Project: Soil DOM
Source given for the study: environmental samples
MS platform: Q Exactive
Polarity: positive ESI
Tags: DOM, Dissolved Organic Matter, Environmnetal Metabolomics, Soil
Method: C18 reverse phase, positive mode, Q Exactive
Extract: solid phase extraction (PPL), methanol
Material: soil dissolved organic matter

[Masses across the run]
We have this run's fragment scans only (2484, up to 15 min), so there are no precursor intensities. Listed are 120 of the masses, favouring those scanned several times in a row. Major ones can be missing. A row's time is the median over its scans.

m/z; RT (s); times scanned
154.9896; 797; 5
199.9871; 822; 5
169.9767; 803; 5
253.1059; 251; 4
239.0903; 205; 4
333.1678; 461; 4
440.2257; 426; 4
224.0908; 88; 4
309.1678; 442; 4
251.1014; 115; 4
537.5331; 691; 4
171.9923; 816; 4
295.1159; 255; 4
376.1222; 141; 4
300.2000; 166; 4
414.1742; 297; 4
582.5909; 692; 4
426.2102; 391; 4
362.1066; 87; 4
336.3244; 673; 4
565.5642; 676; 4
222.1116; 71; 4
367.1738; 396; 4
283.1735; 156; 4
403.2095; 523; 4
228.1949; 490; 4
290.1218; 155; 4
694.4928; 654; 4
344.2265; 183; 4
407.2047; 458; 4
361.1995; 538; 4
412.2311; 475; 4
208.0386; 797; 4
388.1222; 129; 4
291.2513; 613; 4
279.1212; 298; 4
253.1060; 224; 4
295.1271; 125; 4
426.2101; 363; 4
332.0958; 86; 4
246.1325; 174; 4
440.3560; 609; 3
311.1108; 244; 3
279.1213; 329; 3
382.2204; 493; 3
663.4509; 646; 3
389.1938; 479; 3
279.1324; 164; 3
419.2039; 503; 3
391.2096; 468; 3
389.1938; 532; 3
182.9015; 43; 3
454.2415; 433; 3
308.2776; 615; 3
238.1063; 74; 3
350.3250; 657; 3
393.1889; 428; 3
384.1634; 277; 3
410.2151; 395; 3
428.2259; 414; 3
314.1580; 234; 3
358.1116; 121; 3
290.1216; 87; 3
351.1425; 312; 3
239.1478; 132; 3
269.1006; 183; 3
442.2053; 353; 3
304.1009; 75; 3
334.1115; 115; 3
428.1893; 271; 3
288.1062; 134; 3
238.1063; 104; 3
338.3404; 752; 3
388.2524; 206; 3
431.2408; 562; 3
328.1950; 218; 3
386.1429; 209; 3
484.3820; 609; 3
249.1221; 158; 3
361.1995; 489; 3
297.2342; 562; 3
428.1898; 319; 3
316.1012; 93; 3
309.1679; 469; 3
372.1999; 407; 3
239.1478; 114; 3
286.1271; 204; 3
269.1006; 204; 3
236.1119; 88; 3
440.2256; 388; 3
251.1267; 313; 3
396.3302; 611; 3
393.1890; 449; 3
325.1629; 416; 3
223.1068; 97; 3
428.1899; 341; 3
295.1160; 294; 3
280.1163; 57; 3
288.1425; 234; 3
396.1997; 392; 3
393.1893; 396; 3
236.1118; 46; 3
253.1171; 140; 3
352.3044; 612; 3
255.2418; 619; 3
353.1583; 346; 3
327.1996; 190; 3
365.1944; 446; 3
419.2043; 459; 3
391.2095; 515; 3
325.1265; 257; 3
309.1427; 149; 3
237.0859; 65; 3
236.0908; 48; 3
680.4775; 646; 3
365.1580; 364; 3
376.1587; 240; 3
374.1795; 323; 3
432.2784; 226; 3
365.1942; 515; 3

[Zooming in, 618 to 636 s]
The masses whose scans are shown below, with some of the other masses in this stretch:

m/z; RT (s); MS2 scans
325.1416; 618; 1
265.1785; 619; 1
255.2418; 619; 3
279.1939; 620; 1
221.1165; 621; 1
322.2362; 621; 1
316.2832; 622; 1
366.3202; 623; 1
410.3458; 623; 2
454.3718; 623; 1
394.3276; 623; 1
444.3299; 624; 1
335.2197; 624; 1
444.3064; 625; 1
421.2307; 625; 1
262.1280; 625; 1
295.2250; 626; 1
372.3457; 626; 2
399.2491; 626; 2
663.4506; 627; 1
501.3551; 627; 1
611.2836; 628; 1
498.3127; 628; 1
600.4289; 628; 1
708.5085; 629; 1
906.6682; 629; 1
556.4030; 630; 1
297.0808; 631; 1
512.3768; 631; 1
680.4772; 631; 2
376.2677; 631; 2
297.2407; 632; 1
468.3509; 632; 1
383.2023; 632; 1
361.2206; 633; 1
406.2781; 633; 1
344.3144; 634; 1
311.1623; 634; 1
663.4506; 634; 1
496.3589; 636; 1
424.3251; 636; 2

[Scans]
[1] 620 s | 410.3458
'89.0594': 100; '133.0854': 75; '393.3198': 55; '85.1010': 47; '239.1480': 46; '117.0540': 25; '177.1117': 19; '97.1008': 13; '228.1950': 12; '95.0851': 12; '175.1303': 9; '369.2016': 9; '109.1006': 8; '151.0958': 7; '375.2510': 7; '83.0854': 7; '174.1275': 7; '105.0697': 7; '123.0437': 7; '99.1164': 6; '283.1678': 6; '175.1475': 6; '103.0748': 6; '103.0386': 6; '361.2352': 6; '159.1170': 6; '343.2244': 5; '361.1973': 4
Tentatively 2-[2-[2-[2-(2-undecoxyethoxy)ethoxy]ethoxy]ethoxy]ethanol, CCCCCCCCCCCOCCOCCOCCOCCOCCO or a related isomer (C21H44O6, [M+NH4]+).
Annotated peaks: 83.0854 C6H11+ | 85.1010 C6H13+ | 95.0851 C7H11+ | 97.1008 C7H13+ | 99.1164 C7H15+ | 103.0386 C4H7O3+ | 103.0748 C5H11O2+ | 105.0697 C8H9+ | 109.1006 C8H13+ | 117.0540 C5H9O3+ | 123.0437 C7H7O2+ | 151.0958 C6H15O4+ | 159.1170 C12H15+ | 174.1275 C12H16N+ | 175.1475 C13H19+ | 239.1480 C10H23O6+ | 393.3198 C21H45O6+

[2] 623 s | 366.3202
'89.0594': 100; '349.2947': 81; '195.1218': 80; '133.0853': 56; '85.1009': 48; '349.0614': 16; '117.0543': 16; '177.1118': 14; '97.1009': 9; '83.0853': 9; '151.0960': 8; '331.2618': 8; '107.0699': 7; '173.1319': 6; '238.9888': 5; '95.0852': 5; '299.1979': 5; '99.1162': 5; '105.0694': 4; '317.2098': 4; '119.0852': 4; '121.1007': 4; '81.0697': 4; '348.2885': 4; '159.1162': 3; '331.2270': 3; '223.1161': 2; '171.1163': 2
Precursor loses NH3 to 349.2947. By mass alone: 151.0960 C6H15O4+, 133.0853 C6H13O3+, 117.0543 C5H9O3+, 107.0699 C4H11O3+, 97.1009 C7H13+, 89.0594 C4H9O2+, 85.1009 C6H13+, 83.0853 C6H11+. Often a marker: 133.0853 (polyethylene glycol unit), 89.0594 (polyethylene glycol unit); isomers are possible.

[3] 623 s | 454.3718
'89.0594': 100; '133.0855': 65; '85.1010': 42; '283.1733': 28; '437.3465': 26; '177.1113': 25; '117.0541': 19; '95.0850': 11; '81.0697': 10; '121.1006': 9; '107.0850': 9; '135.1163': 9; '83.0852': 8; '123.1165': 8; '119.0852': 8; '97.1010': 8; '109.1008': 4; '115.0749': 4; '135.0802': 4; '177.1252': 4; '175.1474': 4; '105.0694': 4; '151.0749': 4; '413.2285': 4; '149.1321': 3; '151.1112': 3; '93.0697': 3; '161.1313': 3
Tentatively CCCCCCCCCCCOCCOCCOCCOCCOCCOCCO or a related isomer (C23H48O7, [M+NH4]+). Likely class: Organooxygen compounds.
Annotated peaks: 81.0697 C6H9+ | 83.0852 C6H11+ | 85.1010 C6H13+ | 89.0594 C4H9O2+ | 95.0850 C7H11+ | 97.1010 C7H13+ | 107.0850 C8H11+ | 109.1008 C8H13+ | 115.0749 C6H11O2+ | 117.0541 C5H9O3+ | 119.0852 C9H11+ | 121.1006 C9H13+ | 123.1165 C9H15+ | 133.0855 C6H13O3+ | 135.1163 C10H15+ | 177.1113 C8H17O4+ | 283.1733 C12H27O7+ | 437.3465 C23H49O7+

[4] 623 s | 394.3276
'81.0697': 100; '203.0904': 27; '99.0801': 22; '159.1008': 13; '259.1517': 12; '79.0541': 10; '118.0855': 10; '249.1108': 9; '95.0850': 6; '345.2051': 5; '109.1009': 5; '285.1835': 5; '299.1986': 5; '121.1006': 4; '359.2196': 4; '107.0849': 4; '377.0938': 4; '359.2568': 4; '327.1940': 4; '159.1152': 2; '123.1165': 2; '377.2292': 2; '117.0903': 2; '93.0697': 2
Ion formula C22H45NNaO3+; adduct and structure open. This ion alone may not settle the call.
Annotated peaks: 79.0541 C6H7+ | 81.0697 C6H9+ | 95.0850 C7H11+ | 99.0801 C6H11O+ | 107.0849 C8H11+ | 109.1009 C8H13+ | 118.0855 C5H12NO2+ | 121.1006 C9H13+ | 159.1008 C8H15O3+

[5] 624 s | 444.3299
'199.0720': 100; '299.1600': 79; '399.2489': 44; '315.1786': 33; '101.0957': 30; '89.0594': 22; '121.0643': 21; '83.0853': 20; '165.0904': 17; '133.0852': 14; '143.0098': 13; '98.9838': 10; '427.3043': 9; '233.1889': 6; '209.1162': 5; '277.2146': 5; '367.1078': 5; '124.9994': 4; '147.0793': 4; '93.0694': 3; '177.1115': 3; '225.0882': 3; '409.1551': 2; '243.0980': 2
C24H46NO6+; most likely C24H42O6 as [M+NH4]+. No structure assigned. Much of the strong signal is not assigned to this ion.

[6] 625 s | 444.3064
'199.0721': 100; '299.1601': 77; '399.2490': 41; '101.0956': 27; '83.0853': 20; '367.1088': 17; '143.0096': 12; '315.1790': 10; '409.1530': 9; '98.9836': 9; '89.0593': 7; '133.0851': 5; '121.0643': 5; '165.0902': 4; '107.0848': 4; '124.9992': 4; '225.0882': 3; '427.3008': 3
C20H47NO7P+; most likely C20H43O7P as [M+NH4]+. No structure assigned.
Annotated peaks: 83.0853 C6H11+ | 89.0593 C4H9O2+ | 98.9836 H4O4P+ | 101.0956 C6H13O+ | 107.0848 C8H11+ | 121.0643 C8H9O+ | 133.0851 C6H13O3+ | 143.0096 C2H8O5P+ | 165.0902 C10H13O2+ | 199.0721 C6H16O5P+ | 299.1601 C12H28O6P+ | 399.2490 C18H40O7P+
Chance of each structure for C20H43O7P [M+NH4]+: CCCCCCOCCOP(=O)(OCCOCCCC)OCCOCCCC (in silico) 10% | not listed 90%

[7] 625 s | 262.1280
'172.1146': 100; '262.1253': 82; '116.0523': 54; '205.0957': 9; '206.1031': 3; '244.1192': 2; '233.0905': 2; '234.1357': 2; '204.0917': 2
Formula candidates: C12H24NOS2+ 0.78. If right, neutral C12H23NOS2, [M+H]+. If C12H24NOS2+: fragment formulas: 172.1146 C9H18NS+, 116.0523 C5H10NS+.

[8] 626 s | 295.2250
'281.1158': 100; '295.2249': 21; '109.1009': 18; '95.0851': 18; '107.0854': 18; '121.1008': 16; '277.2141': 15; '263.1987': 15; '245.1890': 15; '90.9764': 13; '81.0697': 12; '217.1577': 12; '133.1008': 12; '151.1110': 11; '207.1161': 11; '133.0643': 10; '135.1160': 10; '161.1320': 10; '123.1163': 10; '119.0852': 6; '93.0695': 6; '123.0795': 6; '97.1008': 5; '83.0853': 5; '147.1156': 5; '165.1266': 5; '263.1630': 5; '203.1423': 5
Best ion formula, uncertain: C18H31O3+.
Annotated peaks: 81.0697 C6H9+ | 83.0853 C6H11+ | 93.0695 C7H9+ | 95.0851 C7H11+ | 97.1008 C7H13+ | 107.0854 C8H11+ | 109.1009 C8H13+ | 119.0852 C9H11+ | 121.1008 C9H13+ | 123.0795 C8H11O+ | 123.1163 C9H15+ | 133.0643 C9H9O+ | 133.1008 C10H13+ | 135.1160 C10H15+ | 147.1156 C11H15+ | 151.1110 C10H15O+ | 161.1320 C12H17+ | 165.1266 C11H17O+ | 217.1577 C15H21O+ | 245.1890 C17H25O+ | 263.1987 C17H27O2+ | 277.2141 C18H29O2+ | 295.2249 C18H31O3+ precursor

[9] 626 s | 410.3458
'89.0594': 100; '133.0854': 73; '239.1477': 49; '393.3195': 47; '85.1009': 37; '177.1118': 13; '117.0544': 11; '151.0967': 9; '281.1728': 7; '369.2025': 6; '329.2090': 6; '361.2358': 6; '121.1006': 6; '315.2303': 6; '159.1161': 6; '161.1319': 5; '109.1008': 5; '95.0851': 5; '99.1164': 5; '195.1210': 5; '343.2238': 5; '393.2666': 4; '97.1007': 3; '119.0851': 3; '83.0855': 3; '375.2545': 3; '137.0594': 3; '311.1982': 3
Tentatively 2-[2-[2-[2-(2-undecoxyethoxy)ethoxy]ethoxy]ethoxy]ethanol, CCCCCCCCCCCOCCOCCOCCOCCOCCO or a related isomer (C21H44O6, [M+NH4]+).
Annotated peaks: 85.1009 C6H13+ | 95.0851 C7H11+ | 99.1164 C7H15+ | 109.1008 C8H13+ | 117.0544 C5H9O3+ | 121.1006 C9H13+ | 151.0967 C6H15O4+ | 159.1161 C12H15+ | 161.1319 C12H17+ | 195.1210 C8H19O5+ | 239.1477 C10H23O6+ | 393.3195 C21H45O6+

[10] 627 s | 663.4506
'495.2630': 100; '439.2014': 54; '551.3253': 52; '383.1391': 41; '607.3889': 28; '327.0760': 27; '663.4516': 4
Level 2: Tris(2,4-di-tert-butylphenyl)phosphate | C42H63O4P | [M+H]+ | CC(C)(C)c1ccc(OP(=O)(Oc2ccc(C(C)(C)C)cc2C(C)(C)C)Oc2ccc(C(C)(C)C)cc2C(C)(C)C)c(C(C)(C)C)c1.
Annotated peaks: 383.1391 C22H24O4P+ | 439.2014 C26H32O4P+ | 495.2630 C30H40O4P+ | 551.3253 C34H48O4P+ | 607.3889 C38H56O4P+ | 663.4516 C42H64O4P+ precursor

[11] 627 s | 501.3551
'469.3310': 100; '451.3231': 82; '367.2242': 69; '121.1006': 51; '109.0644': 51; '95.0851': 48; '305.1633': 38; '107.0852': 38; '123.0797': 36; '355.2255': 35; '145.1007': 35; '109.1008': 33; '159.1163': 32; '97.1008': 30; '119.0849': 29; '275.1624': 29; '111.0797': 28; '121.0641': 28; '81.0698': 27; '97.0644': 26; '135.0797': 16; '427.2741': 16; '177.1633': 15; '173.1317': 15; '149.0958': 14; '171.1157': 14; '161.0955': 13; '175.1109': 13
Ion formula C31H49O5+; adduct and structure open.
Annotated peaks: 81.0698 C6H9+ | 95.0851 C7H11+ | 97.0644 C6H9O+ | 97.1008 C7H13+ | 107.0852 C8H11+ | 109.0644 C7H9O+ | 109.1008 C8H13+ | 111.0797 C7H11O+ | 119.0849 C9H11+ | 121.0641 C8H9O+ | 121.1006 C9H13+ | 123.0797 C8H11O+ | 135.0797 C9H11O+ | 145.1007 C11H13+ | 149.0958 C10H13O+ | 159.1163 C12H15+ | 161.0955 C11H13O+ | 171.1157 C13H15+ | 173.1317 C13H17+ | 175.1109 C12H15O+ | 177.1633 C13H21+ | 275.1624 C17H23O3+ | 355.2255 C23H31O3+

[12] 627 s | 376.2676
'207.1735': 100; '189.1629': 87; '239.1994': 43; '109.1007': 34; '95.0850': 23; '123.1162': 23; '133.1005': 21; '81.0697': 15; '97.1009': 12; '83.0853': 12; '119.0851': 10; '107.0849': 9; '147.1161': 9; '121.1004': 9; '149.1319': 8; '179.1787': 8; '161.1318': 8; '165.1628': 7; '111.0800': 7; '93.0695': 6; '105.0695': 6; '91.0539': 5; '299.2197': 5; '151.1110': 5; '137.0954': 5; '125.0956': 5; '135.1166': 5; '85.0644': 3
C19H38NO6+; most likely C19H34O6 as [M+NH4]+. No structure assigned.
Annotated peaks: 81.0697 C6H9+ | 83.0853 C6H11+ | 91.0539 C7H7+ | 93.0695 C7H9+ | 95.0850 C7H11+ | 97.1009 C7H13+ | 105.0695 C8H9+ | 107.0849 C8H11+ | 109.1007 C8H13+ | 111.0800 C7H11O+ | 119.0851 C9H11+ | 121.1004 C9H13+ | 123.1162 C9H15+ | 125.0956 C8H13O+ | 133.1005 C10H13+ | 135.1166 C10H15+ | 137.0954 C9H13O+ | 147.1161 C11H15+ | 149.1319 C11H17+ | 151.1110 C10H15O+ | 161.1318 C12H17+ | 165.1628 C12H21+ | 179.1787 C13H23+ | 189.1629 C14H21+ | 239.1994 C15H27O2+ | 299.2197 C17H31O4+

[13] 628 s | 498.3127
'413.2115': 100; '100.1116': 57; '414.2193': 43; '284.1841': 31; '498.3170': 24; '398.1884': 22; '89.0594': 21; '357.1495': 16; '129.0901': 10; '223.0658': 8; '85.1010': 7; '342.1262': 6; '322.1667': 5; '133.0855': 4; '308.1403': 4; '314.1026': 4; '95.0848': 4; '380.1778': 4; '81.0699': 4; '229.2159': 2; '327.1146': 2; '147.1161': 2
By mass alone: 129.0901 C7H13O2+, 100.1116 C6H14N+, 89.0594 C4H9O2+, 85.1010 C6H13+. Often a marker: 89.0594 (polyethylene glycol unit); isomers are possible. Formula candidates: C29H44N3O2S+ 0.21.

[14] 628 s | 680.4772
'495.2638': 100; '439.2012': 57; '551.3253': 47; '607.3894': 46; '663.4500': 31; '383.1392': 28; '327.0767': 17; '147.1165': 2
Comes out with scan 10, and together they fit one molecule, C42H63O4P, as [M+H]+ there and [M+NH4]+ here. [M+NH4]+ of C42H63O4P, probably Tris(2,4-di-tert-butylphenyl)phosphate, CC(C)(C)c1ccc(OP(=O)(Oc2ccc(C(C)(C)C)cc2C(C)(C)C)Oc2ccc(C(C)(C)C)cc2C(C)(C)C)c(C(C)(C)C)c1.
Annotated peaks: 327.0767 C18H16O4P+ | 383.1392 C22H24O4P+ | 439.2012 C26H32O4P+ | 495.2638 C30H40O4P+ | 551.3253 C34H48O4P+ | 607.3894 C38H56O4P+ | 663.4500 C42H64O4P+
Chance of each structure for C42H63O4P [M+NH4]+: Tris(2,4-di-tert-butylphenyl)phosphate, CC(C)(C)c1ccc(OP(=O)(Oc2ccc(C(C)(C)C)cc2C(C)(C)C)Oc2ccc(C(C)(C)C)cc2C(C)(C)C)c(C(C)(C)C)c1 74% | not listed 26%

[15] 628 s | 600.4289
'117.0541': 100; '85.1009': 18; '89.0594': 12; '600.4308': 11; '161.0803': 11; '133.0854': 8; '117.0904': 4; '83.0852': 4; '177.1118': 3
Tentatively CCCCCCCCCCOCCOCCOCCOCCOCCOCCOCCOCCOCC(=O)OC or a related isomer (C29H58O11, [M+NH4]+). Likely class: Carboxylic acids and derivatives.
Annotated peaks: 85.1009 C6H13+ | 89.0594 C4H9O2+ | 117.0541 C5H9O3+ | 117.0904 C6H13O2+ | 133.0854 C6H13O3+ | 161.0803 C7H13O4+ | 600.4308 C29H62NO11+ precursor

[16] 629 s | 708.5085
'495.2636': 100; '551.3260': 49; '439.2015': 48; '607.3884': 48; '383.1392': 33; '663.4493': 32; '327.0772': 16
Formula candidates: C44H71NO4P+ 0.25.

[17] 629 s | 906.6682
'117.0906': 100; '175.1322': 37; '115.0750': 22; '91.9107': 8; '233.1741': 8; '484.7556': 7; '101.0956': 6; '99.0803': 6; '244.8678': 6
[M+NH4]+ of C45H92O16, probably CC(O)COC(C)COC(C)COC(C)COC(C)COC(C)COC(C)COC(C)COC(C)COC(C)COC(C)COC(C)COC(C)COC(C)COC(C)CO.
Annotated peaks: 99.0803 C6H11O+ | 101.0956 C6H13O+ | 115.0750 C6H11O2+ | 117.0906 C6H13O2+ | 175.1322 C9H19O3+ | 233.1741 C12H25O4+
Chance of each structure for C45H92O16 [M+NH4]+: CC(O)COC(C)COC(C)COC(C)COC(C)COC(C)COC(C)COC(C)COC(C)COC(C)COC(C)COC(C)COC(C)COC(C)COC(C)CO 76% | not listed 24%

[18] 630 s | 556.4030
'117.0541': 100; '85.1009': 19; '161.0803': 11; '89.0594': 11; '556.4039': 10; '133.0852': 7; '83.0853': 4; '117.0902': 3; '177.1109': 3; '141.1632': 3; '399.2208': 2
Tentatively CCCCCCCCCCOCCOCCOCCOCCOCCOCCOCCOCC(=O)OC or a related isomer (C27H54O10, [M+NH4]+).
Annotated peaks: 83.0853 C6H11+ | 85.1009 C6H13+ | 89.0594 C4H9O2+ | 117.0541 C5H9O3+ | 133.0852 C6H13O3+ | 161.0803 C7H13O4+ | 556.4039 C27H58NO10+ precursor

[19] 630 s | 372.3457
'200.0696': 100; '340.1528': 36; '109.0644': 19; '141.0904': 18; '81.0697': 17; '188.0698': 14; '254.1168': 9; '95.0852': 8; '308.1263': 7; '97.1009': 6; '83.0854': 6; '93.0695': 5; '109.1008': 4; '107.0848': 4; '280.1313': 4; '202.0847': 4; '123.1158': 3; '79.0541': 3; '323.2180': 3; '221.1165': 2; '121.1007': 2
Best ion formula, uncertain: C22H46NO3+.

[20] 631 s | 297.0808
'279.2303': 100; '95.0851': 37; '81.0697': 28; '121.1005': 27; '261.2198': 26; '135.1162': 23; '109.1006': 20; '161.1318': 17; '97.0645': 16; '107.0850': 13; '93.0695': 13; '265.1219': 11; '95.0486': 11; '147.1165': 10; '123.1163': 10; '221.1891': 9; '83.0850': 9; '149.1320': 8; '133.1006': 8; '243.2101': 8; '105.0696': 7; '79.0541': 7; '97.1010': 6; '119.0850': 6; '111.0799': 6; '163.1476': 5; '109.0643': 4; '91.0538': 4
By mass alone: 105.0696 C8H9+, 97.1010 C7H13+, 97.0645 C6H9O+, 95.0851 C7H11+, 95.0486 C6H7O+, 93.0695 C7H9+, 83.0850 C6H11+, 81.0697 C6H9+, 79.0541 C6H7+.

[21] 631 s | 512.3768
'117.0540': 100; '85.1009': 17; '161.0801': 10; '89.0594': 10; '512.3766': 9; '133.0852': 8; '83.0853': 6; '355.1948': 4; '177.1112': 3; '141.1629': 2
Likely CCCCCCCCCCOCCOCCOCCOCCOCCOCCOCC(=O)OC or a close isomer (C25H50O9, [M+NH4]+).
Annotated peaks: 83.0853 C6H11+ | 85.1009 C6H13+ | 89.0594 C4H9O2+ | 117.0540 C5H9O3+ | 133.0852 C6H13O3+ | 161.0801 C7H13O4+ | 355.1948 C15H31O9+ | 512.3766 C25H54NO9+ precursor

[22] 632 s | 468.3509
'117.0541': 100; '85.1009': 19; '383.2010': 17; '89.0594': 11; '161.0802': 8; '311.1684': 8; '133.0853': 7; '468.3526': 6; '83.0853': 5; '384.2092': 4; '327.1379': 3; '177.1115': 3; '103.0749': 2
Likely CCCCCCCCCCOCCOCCOCCOCCOCCOCC(=O)OC or a close isomer (C23H46O8, [M+NH4]+).
Annotated peaks: 83.0853 C6H11+ | 85.1009 C6H13+ | 89.0594 C4H9O2+ | 117.0541 C5H9O3+ | 133.0853 C6H13O3+ | 161.0802 C7H13O4+ | 311.1684 C13H27O8+ | 468.3526 C23H50NO8+ precursor

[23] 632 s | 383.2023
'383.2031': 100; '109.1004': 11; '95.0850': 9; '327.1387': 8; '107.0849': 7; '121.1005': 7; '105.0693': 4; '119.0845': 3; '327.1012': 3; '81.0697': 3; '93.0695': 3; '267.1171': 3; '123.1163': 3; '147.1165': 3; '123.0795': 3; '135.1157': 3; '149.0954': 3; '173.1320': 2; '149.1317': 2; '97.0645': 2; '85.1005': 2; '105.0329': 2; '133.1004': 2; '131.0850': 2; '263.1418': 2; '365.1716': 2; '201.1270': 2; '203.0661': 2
[M+Na]+ of C18H32O7, probably Tributyl citrate, CCCCOC(=O)CC(O)(CC(=O)OCCCC)C(=O)OCCCC. A better scan would help confirm this.
Annotated peaks: 81.0697 C6H9+ | 85.1005 C6H13+ | 93.0695 C7H9+ | 95.0850 C7H11+ | 97.0645 C6H9O+ | 105.0329 C7H5O+ | 105.0693 C8H9+ | 107.0849 C8H11+ | 109.1004 C8H13+ | 119.0845 C9H11+ | 121.1005 C9H13+ | 123.0795 C8H11O+ | 123.1163 C9H15+ | 131.0850 C10H11+ | 133.1004 C10H13+ | 135.1157 C10H15+ | 147.1165 C11H15+ | 149.0954 C10H13O+ | 149.1317 C11H17+ | 173.1320 C13H17+ | 201.1270 C14H17O+ | 383.2031 C18H32NaO7+ precursor
Chance of each structure for C18H32O7 [M+Na]+: Tributyl citrate, CCCCOC(=O)CC(O)(CC(=O)OCCCC)C(=O)OCCCC 73% | tris(2-methylpropyl) 2-hydroxypropane-1,2,3-tricarboxylate, CC(C)COC(=O)CC(O)(CC(=O)OCC(C)C)C(=O)OCC(C)C 10% | not listed 17%

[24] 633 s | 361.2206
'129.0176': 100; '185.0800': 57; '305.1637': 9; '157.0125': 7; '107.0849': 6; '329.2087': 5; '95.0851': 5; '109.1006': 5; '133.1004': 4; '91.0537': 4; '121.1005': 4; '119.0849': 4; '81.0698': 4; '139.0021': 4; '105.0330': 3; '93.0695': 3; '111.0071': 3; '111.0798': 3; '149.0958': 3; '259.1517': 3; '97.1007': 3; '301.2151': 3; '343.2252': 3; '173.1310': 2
Appears at about the same time as scan 23, and together they fit one molecule, C18H32O7, as [M+Na]+ there and [M+H]+ here. [M+H]+ of C18H32O7: Tributyl citrate, CCCCOC(=O)CC(O)(CC(=O)OCCCC)C(=O)OCCCC, or an isomer much like it.
Annotated peaks: 81.0698 C6H9+ | 91.0537 C7H7+ | 95.0851 C7H11+ | 107.0849 C8H11+ | 109.1006 C8H13+ | 119.0849 C9H11+ | 121.1005 C9H13+ | 129.0176 C5H5O4+ | 133.1004 C10H13+ | 157.0125 C6H5O5+ | 185.0800 C9H13O4+
Chance of each structure for C18H32O7 [M+H]+: Tributyl citrate, CCCCOC(=O)CC(O)(CC(=O)OCCCC)C(=O)OCCCC 29% | tris(2-methylpropyl) 2-hydroxypropane-1,2,3-tricarboxylate, CC(C)COC(=O)CC(O)(CC(=O)OCC(C)C)C(=O)OCC(C)C 4% | not listed 67%

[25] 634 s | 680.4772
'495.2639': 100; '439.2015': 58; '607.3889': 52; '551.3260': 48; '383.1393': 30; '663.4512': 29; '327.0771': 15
Appears at about the same time as scan 10, and together they fit one molecule, C42H63O4P, as [M+H]+ there and [M+NH4]+ here. [M+NH4]+ of C42H63O4P, probably Tris(2,4-di-tert-butylphenyl)phosphate, CC(C)(C)c1ccc(OP(=O)(Oc2ccc(C(C)(C)C)cc2C(C)(C)C)Oc2ccc(C(C)(C)C)cc2C(C)(C)C)c(C(C)(C)C)c1.
Annotated peaks: 327.0771 C18H16O4P+ | 383.1393 C22H24O4P+ | 439.2015 C26H32O4P+ | 495.2639 C30H40O4P+ | 551.3260 C34H48O4P+ | 607.3889 C38H56O4P+ | 663.4512 C42H64O4P+
Chance of each structure for C42H63O4P [M+NH4]+: Tris(2,4-di-tert-butylphenyl)phosphate, CC(C)(C)c1ccc(OP(=O)(Oc2ccc(C(C)(C)C)cc2C(C)(C)C)Oc2ccc(C(C)(C)C)cc2C(C)(C)C)c(C(C)(C)C)c1 74% | not listed 26%

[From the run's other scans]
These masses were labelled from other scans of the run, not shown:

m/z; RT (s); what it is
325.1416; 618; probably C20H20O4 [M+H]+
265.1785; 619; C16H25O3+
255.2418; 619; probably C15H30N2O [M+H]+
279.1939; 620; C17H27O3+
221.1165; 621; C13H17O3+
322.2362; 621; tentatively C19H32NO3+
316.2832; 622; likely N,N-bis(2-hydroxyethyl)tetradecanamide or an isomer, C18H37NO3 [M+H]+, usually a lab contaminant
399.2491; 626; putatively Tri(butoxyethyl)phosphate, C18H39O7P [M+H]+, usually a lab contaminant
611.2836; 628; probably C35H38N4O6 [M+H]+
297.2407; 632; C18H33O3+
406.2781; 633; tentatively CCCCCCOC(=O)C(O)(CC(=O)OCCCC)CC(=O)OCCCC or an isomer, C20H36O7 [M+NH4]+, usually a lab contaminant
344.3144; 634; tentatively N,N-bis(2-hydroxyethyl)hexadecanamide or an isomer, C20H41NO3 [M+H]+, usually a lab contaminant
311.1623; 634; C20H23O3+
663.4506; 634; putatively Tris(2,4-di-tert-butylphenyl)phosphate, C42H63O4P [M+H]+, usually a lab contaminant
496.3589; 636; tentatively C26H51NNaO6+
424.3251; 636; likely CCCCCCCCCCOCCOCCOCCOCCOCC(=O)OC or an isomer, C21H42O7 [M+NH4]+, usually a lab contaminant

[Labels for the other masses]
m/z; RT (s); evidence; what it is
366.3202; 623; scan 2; unknown
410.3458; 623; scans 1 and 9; tentatively 2-[2-[2-[2-(2-undecoxyethoxy)ethoxy]ethoxy]ethoxy]ethanol or an isomer, C21H44O6 [M+NH4]+, usually a lab contaminant
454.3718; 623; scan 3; tentatively CCCCCCCCCCCOCCOCCOCCOCCOCCOCCO or an isomer, C23H48O7 [M+NH4]+, usually a lab contaminant
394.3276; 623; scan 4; probably C22H45NNaO3+
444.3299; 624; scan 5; probably C24H42O6 [M+NH4]+ (the spectrum may be mixed)
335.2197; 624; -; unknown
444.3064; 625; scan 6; probably C20H43O7P [M+NH4]+
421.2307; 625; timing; probably [M+Na]+ of the molecule that gives 399.2491 (putatively Tri(butoxyethyl)phosphate), usually a lab contaminant
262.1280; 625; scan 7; unknown
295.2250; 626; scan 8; tentatively C18H31O3+
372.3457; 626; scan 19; tentatively C22H46NO3+
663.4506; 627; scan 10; putatively Tris(2,4-di-tert-butylphenyl)phosphate, C42H63O4P [M+H]+, usually a lab contaminant
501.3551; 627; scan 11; C31H49O5+
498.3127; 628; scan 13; unknown
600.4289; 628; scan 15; tentatively CCCCCCCCCCOCCOCCOCCOCCOCCOCCOCCOCCOCC(=O)OC or an isomer, C29H58O11 [M+NH4]+, usually a lab contaminant
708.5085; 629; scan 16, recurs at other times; unknown (perhaps background, or a peak's tail)
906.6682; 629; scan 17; likely CC(O)COC(C)COC(C)COC(C)COC(C)COC(C)COC(C)COC(C)COC(C)COC(C)COC(C)COC(C)COC(C)COC(C)COC(C)CO, C45H92O16 [M+NH4]+, usually a lab contaminant
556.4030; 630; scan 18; tentatively CCCCCCCCCCOCCOCCOCCOCCOCCOCCOCCOCC(=O)OC or an isomer, C27H54O10 [M+NH4]+, usually a lab contaminant
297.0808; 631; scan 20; unknown
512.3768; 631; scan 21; likely CCCCCCCCCCOCCOCCOCCOCCOCCOCCOCC(=O)OC or an isomer, C25H50O9 [M+NH4]+, usually a lab contaminant
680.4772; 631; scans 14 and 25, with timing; probably [M+NH4]+ of the molecule that gives 663.4506 (putatively Tris(2,4-di-tert-butylphenyl)phosphate), usually a lab contaminant
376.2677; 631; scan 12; probably C19H34O6 [M+NH4]+
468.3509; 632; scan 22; likely CCCCCCCCCCOCCOCCOCCOCCOCCOCC(=O)OC or an isomer, C23H46O8 [M+NH4]+, usually a lab contaminant
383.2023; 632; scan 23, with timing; probably [M+Na]+ of the molecule that gives 361.2206 (Tributyl citrate or an isomer), usually a lab contaminant
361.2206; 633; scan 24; Tributyl citrate or an isomer, C18H32O7 [M+H]+, usually a lab contaminant

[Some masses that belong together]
- At 626 s, 2 masses probably come from one molecule, putatively Tri(butoxyethyl)phosphate (C18H39O7P), usually a lab contaminant: 399.2491 [M+H]+ and 421.2307 [M+Na]+.
- At 627 s, 2 masses probably come from one molecule, putatively Tris(2,4-di-tert-butylphenyl)phosphate (C42H63O4P), usually a lab contaminant: 663.4506 [M+H]+ and 680.4772 [M+NH4]+.
- At 633 s, 2 masses probably come from one molecule, Tributyl citrate or an isomer (C18H32O7), usually a lab contaminant: 361.2206 [M+H]+ and 383.2023 [M+Na]+.